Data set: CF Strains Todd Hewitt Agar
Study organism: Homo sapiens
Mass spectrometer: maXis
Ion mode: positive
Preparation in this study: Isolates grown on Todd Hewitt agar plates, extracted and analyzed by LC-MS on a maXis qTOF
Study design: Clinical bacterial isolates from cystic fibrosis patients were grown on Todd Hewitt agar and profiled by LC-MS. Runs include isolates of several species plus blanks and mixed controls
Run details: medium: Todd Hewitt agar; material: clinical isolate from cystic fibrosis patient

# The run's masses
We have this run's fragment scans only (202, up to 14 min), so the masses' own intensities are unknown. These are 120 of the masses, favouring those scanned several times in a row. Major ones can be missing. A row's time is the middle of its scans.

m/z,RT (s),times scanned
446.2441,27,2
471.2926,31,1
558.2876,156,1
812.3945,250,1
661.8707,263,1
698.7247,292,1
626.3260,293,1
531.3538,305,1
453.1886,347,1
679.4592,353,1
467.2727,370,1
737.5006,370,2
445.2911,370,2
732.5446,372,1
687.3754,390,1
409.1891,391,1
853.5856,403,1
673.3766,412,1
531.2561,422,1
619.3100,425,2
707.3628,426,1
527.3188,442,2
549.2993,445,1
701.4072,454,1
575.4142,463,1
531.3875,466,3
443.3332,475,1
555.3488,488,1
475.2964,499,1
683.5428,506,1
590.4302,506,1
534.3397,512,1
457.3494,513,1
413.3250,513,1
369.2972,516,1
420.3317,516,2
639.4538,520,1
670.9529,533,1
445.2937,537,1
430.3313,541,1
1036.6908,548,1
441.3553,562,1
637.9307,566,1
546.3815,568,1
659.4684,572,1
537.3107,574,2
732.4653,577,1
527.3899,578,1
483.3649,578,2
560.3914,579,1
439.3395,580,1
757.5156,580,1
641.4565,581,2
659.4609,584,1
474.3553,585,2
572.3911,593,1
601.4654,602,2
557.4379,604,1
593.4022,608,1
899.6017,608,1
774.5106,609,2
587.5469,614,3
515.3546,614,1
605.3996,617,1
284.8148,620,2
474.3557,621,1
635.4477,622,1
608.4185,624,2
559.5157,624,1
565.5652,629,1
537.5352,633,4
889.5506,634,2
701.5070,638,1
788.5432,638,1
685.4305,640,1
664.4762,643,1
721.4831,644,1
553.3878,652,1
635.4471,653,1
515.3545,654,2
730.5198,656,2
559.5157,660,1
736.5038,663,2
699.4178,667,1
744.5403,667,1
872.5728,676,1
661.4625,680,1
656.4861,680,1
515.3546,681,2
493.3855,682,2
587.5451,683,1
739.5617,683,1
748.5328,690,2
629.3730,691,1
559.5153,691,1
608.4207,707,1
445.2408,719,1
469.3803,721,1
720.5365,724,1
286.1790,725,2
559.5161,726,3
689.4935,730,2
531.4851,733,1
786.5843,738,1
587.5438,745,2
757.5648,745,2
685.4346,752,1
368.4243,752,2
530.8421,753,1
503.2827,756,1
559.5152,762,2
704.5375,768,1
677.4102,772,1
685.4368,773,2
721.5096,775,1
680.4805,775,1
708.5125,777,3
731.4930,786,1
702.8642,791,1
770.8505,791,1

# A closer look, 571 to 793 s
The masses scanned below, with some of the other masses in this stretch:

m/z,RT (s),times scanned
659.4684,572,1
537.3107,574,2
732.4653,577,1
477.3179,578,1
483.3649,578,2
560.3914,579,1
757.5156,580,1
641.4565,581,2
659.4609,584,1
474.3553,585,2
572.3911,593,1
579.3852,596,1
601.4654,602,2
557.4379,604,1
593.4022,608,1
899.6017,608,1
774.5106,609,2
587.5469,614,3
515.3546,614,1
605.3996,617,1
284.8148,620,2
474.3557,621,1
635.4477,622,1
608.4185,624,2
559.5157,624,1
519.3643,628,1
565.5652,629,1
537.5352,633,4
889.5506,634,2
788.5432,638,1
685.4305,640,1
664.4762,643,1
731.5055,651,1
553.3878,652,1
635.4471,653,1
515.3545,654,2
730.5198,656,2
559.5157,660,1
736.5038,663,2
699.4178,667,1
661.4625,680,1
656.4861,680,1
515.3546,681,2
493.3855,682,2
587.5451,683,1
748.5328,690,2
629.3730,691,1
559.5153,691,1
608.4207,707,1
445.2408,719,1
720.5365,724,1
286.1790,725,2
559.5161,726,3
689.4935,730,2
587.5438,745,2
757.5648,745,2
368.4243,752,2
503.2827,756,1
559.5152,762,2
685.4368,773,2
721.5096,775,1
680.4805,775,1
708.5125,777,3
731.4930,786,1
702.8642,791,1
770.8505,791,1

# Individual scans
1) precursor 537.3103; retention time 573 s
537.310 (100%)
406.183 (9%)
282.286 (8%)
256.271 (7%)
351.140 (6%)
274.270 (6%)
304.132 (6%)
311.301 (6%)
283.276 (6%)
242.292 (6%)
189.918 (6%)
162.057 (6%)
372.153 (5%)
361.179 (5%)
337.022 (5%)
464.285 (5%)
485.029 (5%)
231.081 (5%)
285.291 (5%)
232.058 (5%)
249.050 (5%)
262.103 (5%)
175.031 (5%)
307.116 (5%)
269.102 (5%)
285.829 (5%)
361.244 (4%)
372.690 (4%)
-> Ion formula probably C31H47NaO4P+. This ion alone may not settle the call.

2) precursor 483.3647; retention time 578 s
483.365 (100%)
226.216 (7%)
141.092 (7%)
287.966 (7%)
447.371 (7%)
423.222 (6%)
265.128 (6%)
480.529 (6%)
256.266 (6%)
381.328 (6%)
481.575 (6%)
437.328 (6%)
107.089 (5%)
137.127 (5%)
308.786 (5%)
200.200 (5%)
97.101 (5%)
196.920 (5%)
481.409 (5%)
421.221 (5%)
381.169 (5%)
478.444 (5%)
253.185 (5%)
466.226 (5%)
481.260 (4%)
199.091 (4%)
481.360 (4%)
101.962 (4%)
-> Ion formula probably C26H52NaO6+. This ion alone may not settle the call.

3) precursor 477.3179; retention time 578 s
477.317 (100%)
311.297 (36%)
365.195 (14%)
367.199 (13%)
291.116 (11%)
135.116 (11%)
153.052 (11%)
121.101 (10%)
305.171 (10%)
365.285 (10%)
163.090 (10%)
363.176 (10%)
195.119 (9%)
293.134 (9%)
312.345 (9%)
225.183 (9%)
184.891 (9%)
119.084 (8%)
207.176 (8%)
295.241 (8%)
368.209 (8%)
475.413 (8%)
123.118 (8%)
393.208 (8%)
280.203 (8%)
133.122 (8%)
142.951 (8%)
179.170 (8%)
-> Low-mass fragments fit 135.116 C10H15+, 133.122 C7H17O2+, 121.101 C9H13+. Formula: undetermined. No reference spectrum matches.

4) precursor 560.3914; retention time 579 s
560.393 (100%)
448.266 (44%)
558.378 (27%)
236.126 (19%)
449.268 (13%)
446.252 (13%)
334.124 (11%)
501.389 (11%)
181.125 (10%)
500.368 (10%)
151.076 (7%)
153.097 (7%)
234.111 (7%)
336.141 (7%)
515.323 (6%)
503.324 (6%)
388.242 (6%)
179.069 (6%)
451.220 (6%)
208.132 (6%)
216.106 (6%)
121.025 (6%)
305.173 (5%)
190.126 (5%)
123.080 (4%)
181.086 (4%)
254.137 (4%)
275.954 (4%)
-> Mass differences fit C2H4O2 to 500.368. Likely formula C31H55NO6 ([M+Na]+, ion C31H55NNaO6+). A better scan would help confirm this.

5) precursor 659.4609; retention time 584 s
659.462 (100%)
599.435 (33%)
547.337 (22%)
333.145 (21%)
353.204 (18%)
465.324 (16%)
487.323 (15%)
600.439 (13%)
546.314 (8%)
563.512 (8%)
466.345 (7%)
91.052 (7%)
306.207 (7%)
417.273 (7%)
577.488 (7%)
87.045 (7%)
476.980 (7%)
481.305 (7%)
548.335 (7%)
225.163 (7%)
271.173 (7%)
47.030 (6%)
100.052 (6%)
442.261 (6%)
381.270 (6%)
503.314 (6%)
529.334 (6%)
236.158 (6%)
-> Mass differences fit C2H4O2 to 599.435. Likely formula C36H64N2O7 ([M+Na]+, ion C36H64N2NaO7+). A better scan would help confirm this.

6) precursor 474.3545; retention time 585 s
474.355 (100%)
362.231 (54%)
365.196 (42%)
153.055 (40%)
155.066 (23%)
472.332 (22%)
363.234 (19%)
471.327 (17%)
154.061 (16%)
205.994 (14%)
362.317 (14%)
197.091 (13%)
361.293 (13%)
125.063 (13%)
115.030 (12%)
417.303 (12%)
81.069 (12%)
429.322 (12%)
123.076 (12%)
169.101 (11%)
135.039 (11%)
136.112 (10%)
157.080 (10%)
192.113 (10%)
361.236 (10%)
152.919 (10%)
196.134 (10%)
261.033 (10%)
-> Ion formula probably C29H48NO4+. A better scan would help confirm this.

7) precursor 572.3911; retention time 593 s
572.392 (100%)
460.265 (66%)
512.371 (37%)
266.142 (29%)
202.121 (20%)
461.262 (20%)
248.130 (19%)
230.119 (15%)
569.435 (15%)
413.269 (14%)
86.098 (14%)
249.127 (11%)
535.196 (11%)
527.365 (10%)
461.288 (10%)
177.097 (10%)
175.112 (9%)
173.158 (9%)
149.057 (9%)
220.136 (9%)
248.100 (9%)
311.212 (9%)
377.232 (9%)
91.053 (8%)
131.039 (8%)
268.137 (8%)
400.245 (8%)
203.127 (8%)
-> Mass differences fit CH3NO to 527.365, C2H4O2 to 512.371. Formula: undetermined. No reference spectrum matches.

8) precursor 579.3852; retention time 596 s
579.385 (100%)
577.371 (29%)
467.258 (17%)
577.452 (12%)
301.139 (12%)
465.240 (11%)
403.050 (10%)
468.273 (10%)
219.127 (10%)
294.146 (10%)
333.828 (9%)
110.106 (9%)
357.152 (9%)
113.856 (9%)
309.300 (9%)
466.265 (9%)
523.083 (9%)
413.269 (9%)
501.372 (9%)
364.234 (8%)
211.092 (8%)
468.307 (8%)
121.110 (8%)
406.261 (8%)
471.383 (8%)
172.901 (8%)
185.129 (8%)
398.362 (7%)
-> Formula: undetermined. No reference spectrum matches.

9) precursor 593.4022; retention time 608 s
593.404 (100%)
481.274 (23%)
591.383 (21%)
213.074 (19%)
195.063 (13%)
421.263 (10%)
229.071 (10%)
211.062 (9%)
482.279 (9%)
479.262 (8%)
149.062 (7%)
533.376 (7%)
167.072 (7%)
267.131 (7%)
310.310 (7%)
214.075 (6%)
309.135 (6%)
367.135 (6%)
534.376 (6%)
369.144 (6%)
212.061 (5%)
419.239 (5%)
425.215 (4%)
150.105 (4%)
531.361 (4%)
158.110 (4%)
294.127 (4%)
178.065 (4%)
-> Mass differences fit C2H4O2 to 533.376. Ion formula probably C32H58NaO8+. A better scan would help confirm this.

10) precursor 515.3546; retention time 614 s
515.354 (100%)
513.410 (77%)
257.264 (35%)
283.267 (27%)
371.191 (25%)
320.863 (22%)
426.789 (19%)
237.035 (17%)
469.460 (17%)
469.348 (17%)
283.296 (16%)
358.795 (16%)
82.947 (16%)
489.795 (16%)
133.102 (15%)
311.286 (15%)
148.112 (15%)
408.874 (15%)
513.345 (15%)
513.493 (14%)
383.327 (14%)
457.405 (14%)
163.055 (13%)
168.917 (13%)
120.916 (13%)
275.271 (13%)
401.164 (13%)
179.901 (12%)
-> Mass differences fit CH2O2 to 469.348. Low-mass fragments fit 148.112 C10H14N+. Formula: undetermined. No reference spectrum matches.

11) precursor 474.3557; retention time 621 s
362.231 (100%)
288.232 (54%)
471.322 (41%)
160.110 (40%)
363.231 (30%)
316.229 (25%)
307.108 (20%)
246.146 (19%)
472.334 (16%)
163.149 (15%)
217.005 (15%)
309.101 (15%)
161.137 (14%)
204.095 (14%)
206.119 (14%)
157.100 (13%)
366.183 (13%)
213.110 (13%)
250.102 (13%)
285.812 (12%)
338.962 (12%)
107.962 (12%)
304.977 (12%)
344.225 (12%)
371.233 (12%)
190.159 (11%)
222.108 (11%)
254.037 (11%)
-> Ion formula probably C29H48NO4+. A better scan would help confirm this.

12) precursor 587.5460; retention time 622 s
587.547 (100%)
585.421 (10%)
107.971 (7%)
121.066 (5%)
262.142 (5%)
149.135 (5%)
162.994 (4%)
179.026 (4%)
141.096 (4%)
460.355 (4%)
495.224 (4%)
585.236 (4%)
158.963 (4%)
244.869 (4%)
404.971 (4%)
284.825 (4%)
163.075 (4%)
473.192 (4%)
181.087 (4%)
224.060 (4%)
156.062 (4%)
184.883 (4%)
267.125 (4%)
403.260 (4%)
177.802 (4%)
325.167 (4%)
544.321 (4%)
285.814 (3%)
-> Ion formula probably C36H72N2NaO2+. This ion alone may not settle the call.

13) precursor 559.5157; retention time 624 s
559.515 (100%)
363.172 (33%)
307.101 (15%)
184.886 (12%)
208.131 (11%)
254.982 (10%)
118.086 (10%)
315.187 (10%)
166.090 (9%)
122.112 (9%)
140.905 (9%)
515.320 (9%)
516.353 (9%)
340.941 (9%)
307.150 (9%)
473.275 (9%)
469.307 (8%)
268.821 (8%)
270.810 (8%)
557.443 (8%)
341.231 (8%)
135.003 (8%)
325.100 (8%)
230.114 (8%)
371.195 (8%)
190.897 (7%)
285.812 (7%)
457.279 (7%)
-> Ion formula probably C34H68N2NaO2+. This ion alone may not settle the call.

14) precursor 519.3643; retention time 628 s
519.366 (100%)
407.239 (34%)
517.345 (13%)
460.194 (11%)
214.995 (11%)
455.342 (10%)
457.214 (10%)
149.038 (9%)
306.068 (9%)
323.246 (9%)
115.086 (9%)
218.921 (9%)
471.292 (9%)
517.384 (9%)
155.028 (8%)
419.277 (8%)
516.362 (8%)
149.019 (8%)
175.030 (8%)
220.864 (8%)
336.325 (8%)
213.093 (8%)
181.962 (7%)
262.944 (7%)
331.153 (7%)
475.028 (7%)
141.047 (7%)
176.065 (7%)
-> Low-mass fragments fit 115.086 C5H11N2O+. Formula: undetermined. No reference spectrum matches.

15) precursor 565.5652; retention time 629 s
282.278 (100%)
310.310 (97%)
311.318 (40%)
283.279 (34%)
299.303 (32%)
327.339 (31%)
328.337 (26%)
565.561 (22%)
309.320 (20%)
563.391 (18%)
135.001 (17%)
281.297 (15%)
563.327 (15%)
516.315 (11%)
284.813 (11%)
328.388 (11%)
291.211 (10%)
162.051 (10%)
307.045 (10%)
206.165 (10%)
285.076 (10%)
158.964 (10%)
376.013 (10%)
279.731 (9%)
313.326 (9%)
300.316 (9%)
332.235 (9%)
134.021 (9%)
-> Ion formula probably C36H73N2O2+.
Structure candidates for C36H72N2O2 [M+H]+, most likely first:
  N-[2-(hexadecanoylamino)ethyl]octadecanamide, CCCCCCCCCCCCCCCCCC(=O)NCCNC(=O)CCCCCCCCCCCCCCC, p=0.29
  N-[4-(hexadecanoylamino)butyl]hexadecanamide, CCCCCCCCCCCCCCCC(=O)NCCCCNC(=O)CCCCCCCCCCCCCCC, p=0.09
  other, p=0.62

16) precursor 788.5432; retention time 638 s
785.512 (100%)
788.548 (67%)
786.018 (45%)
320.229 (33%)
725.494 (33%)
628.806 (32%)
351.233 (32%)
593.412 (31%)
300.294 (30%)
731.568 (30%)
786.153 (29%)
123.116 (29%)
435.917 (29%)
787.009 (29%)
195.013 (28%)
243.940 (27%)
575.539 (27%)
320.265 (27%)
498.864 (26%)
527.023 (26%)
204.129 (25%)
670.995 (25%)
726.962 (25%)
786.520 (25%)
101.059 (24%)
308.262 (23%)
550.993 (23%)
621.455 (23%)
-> Peaks explained: 351.233 C24H31O2+, 123.116 C9H15+. Ion formula probably C42H79NO10P+.

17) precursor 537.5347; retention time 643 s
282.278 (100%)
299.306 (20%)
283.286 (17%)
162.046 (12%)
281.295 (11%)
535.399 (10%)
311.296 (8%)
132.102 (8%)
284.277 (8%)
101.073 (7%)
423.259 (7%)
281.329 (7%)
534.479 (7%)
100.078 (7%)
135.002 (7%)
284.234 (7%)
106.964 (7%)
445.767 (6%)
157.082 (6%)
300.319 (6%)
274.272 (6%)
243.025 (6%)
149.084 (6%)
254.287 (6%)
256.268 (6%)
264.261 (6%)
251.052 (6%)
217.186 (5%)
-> Assigned ions: 311.296 C20H39O2+, 299.306 C18H39N2O+, 282.278 C18H36NO+, 281.295 C18H37N2+. Ion formula probably C34H69N2O2+.
Structure candidates for C34H68N2O2 [M+H]+, most likely first:
  N-[2-(hexadecanoylamino)ethyl]hexadecanamide, CCCCCCCCCCCCCCCC(=O)NCCNC(=O)CCCCCCCCCCCCCCC, p=0.20
  2-hexyl-N-[2-(2-hexyldecanoylamino)ethyl]decanamide, CCCCCCCCC(CCCCCC)C(=O)NCCNC(=O)C(CCCCCC)CCCCCCCC, p=0.03
  other, p=0.77

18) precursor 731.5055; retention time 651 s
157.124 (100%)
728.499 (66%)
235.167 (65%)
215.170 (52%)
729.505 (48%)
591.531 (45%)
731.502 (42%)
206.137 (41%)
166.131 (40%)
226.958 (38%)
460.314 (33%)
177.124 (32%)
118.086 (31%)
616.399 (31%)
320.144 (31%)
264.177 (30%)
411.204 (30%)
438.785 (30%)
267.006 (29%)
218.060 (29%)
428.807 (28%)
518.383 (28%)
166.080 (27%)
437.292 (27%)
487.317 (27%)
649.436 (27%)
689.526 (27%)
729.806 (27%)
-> Ion formula probably C41H72NaO9+. This ion alone may not settle the call. Some main peaks are unassigned, so the spectrum may be mixed.

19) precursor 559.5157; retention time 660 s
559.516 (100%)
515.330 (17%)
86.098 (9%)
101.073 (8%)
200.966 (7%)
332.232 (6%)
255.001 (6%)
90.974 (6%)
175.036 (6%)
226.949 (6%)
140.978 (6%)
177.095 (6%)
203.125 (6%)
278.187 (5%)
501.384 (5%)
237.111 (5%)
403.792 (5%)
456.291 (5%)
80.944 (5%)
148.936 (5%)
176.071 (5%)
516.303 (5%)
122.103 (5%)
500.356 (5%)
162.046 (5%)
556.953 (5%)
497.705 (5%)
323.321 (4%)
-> Ion formula probably C34H68N2NaO2+. This ion alone may not settle the call.

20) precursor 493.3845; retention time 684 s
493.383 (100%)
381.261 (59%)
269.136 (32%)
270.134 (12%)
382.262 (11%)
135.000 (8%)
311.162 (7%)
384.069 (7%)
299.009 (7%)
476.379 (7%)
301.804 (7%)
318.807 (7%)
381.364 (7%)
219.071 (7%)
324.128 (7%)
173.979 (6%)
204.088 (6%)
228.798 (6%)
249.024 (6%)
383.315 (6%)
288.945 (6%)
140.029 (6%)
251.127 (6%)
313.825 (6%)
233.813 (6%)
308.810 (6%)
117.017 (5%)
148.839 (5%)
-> Ion formula probably C28H54NaO5+. A better scan would help confirm this.

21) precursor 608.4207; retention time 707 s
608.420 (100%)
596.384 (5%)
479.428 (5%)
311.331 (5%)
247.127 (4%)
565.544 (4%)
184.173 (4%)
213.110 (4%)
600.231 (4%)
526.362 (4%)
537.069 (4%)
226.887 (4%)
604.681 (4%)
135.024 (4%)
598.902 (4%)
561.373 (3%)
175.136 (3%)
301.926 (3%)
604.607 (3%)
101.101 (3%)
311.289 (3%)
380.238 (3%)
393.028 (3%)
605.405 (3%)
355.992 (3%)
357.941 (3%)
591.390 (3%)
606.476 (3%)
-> Mass differences fit NH3 to 591.390. Ion formula probably C38H55N3NaO2+. This ion alone may not settle the call.

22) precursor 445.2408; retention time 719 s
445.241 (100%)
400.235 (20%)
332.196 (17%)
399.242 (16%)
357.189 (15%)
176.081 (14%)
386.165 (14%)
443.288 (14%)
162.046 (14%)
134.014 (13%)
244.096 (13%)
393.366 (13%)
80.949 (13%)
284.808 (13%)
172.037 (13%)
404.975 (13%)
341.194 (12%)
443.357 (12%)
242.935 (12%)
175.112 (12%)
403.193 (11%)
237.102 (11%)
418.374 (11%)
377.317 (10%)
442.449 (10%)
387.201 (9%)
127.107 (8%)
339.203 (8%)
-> Mass differences fit C3H6 to 403.193, C3H9N to 386.165. Formula: undetermined. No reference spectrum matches.

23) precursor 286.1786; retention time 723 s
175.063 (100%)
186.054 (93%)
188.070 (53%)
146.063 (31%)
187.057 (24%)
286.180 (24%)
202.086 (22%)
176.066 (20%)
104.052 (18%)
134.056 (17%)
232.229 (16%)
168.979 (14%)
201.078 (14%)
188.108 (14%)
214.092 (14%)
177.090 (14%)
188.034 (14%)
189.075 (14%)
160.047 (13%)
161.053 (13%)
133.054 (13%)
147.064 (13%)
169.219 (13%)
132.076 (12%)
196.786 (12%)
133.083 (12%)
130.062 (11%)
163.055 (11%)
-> Ion formula probably C18H24NO2+.

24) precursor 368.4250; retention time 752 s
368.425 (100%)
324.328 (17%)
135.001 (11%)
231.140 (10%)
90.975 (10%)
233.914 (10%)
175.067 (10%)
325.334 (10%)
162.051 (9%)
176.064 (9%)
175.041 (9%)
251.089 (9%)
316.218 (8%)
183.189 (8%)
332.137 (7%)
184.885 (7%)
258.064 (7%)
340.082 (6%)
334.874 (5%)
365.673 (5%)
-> Ion formula probably C25H54N+. A better scan would help confirm this.

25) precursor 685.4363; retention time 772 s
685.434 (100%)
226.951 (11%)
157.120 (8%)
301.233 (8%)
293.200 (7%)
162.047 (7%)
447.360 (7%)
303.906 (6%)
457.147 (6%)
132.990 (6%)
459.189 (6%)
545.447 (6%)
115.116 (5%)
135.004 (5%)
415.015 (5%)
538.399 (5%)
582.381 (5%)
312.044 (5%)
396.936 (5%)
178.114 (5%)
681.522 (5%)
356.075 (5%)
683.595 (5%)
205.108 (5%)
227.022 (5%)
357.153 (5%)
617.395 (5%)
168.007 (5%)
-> Ion formula probably C42H63NaO4P+. This ion alone may not settle the call.

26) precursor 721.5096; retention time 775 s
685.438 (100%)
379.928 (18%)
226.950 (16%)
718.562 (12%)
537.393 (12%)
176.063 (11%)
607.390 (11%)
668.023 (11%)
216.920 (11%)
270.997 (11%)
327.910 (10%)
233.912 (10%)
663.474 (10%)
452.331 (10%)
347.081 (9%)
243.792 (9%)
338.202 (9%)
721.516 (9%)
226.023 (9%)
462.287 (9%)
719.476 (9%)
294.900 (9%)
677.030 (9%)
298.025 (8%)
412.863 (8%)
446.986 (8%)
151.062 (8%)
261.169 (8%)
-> Ion formula probably C44H70N2O4P+. This ion alone may not settle the call. Some main peaks are unassigned, so the spectrum may be mixed.

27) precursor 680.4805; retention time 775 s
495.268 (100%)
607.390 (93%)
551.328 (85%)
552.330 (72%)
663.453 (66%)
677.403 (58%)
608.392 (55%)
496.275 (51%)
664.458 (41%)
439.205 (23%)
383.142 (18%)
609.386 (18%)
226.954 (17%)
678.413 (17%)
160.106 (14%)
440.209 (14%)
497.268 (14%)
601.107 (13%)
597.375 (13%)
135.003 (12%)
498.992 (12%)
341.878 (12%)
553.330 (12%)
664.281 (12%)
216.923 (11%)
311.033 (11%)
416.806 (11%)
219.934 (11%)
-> Mass differences fit NH3 to 663.453. Likely Tris(2,4-di-tert-butylphenyl)phosphate, CC(C)(C)c1ccc(OP(=O)(Oc2ccc(C(C)(C)C)cc2C(C)(C)C)Oc2ccc(C(C)(C)C)cc2C(C)(C)C)c(C(C)(C)C)c1 or a close isomer (C42H63O4P, [M+NH4]+). Likely class: Organic phosphoric acids and derivatives.
Structure candidates for C42H63O4P [M+NH4]+, most likely first:
  Tris(2,4-di-tert-butylphenyl)phosphate, CC(C)(C)c1ccc(OP(=O)(Oc2ccc(C(C)(C)C)cc2C(C)(C)C)Oc2ccc(C(C)(C)C)cc2C(C)(C)C)c(C(C)(C)C)c1, p=0.38
  other, p=0.62

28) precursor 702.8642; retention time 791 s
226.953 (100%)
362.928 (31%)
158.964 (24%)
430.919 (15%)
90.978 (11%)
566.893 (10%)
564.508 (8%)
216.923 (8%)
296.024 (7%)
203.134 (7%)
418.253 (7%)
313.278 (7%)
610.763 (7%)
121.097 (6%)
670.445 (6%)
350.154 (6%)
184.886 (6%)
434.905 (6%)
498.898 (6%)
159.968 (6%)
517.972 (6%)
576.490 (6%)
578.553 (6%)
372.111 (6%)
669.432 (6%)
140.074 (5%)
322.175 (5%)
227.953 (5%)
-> Likely salt cluster ion. A better scan would help confirm this.

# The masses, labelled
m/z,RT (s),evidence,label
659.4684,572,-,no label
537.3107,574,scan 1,tentatively C31H47NaO4P+
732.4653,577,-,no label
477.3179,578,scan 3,no label
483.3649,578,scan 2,tentatively C26H52NaO6+
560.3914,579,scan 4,probably C31H55NO6 [M+Na]+
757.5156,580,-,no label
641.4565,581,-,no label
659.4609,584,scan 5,probably C36H64N2O7 [M+Na]+
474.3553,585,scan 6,tentatively C29H48NO4+
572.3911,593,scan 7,no label
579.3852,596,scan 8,no label
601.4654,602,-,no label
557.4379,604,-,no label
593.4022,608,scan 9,tentatively C32H58NaO8+
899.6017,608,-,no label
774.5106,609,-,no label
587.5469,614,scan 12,tentatively C36H72N2NaO2+
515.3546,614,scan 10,no label
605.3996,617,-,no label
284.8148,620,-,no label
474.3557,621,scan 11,tentatively C29H48NO4+
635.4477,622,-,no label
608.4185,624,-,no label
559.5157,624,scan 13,tentatively C34H68N2NaO2+
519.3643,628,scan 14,no label
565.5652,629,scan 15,tentatively C36H73N2O2+
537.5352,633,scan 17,tentatively C34H69N2O2+
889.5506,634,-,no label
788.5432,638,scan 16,tentatively C42H79NO10P+
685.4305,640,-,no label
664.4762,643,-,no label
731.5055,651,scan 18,tentatively C41H72NaO9+ (the spectrum may be mixed)
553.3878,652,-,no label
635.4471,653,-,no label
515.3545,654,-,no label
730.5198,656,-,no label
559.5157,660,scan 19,tentatively C34H68N2NaO2+
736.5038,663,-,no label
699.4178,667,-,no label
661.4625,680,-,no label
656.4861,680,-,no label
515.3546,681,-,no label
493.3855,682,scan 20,tentatively C28H54NaO5+
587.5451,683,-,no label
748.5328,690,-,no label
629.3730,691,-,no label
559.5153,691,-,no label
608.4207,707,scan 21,tentatively C38H55N3NaO2+
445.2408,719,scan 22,no label
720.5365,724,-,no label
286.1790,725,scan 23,tentatively C18H24NO2+
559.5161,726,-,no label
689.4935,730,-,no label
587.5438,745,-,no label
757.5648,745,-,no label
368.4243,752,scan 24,tentatively C25H54N+
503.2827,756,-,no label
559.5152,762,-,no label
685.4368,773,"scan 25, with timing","probably [M+Na]+ of the molecule that gives 680.4805 (likely Tris(2,4-di-tert-butylphenyl)phosphate or an isomer), usually a lab contaminant"
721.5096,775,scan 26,tentatively C44H70N2O4P+ (the spectrum may be mixed)
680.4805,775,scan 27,"likely Tris(2,4-di-tert-butylphenyl)phosphate or an isomer, C42H63O4P [M+NH4]+, usually a lab contaminant"
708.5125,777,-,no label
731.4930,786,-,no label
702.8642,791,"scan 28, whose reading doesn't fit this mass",no label
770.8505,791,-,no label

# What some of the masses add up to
- At 775 s, 2 masses probably come from one molecule, likely Tris(2,4-di-tert-butylphenyl)phosphate or an isomer (C42H63O4P), usually a lab contaminant: 680.4805 [M+NH4]+ and 685.4368 [M+Na]+.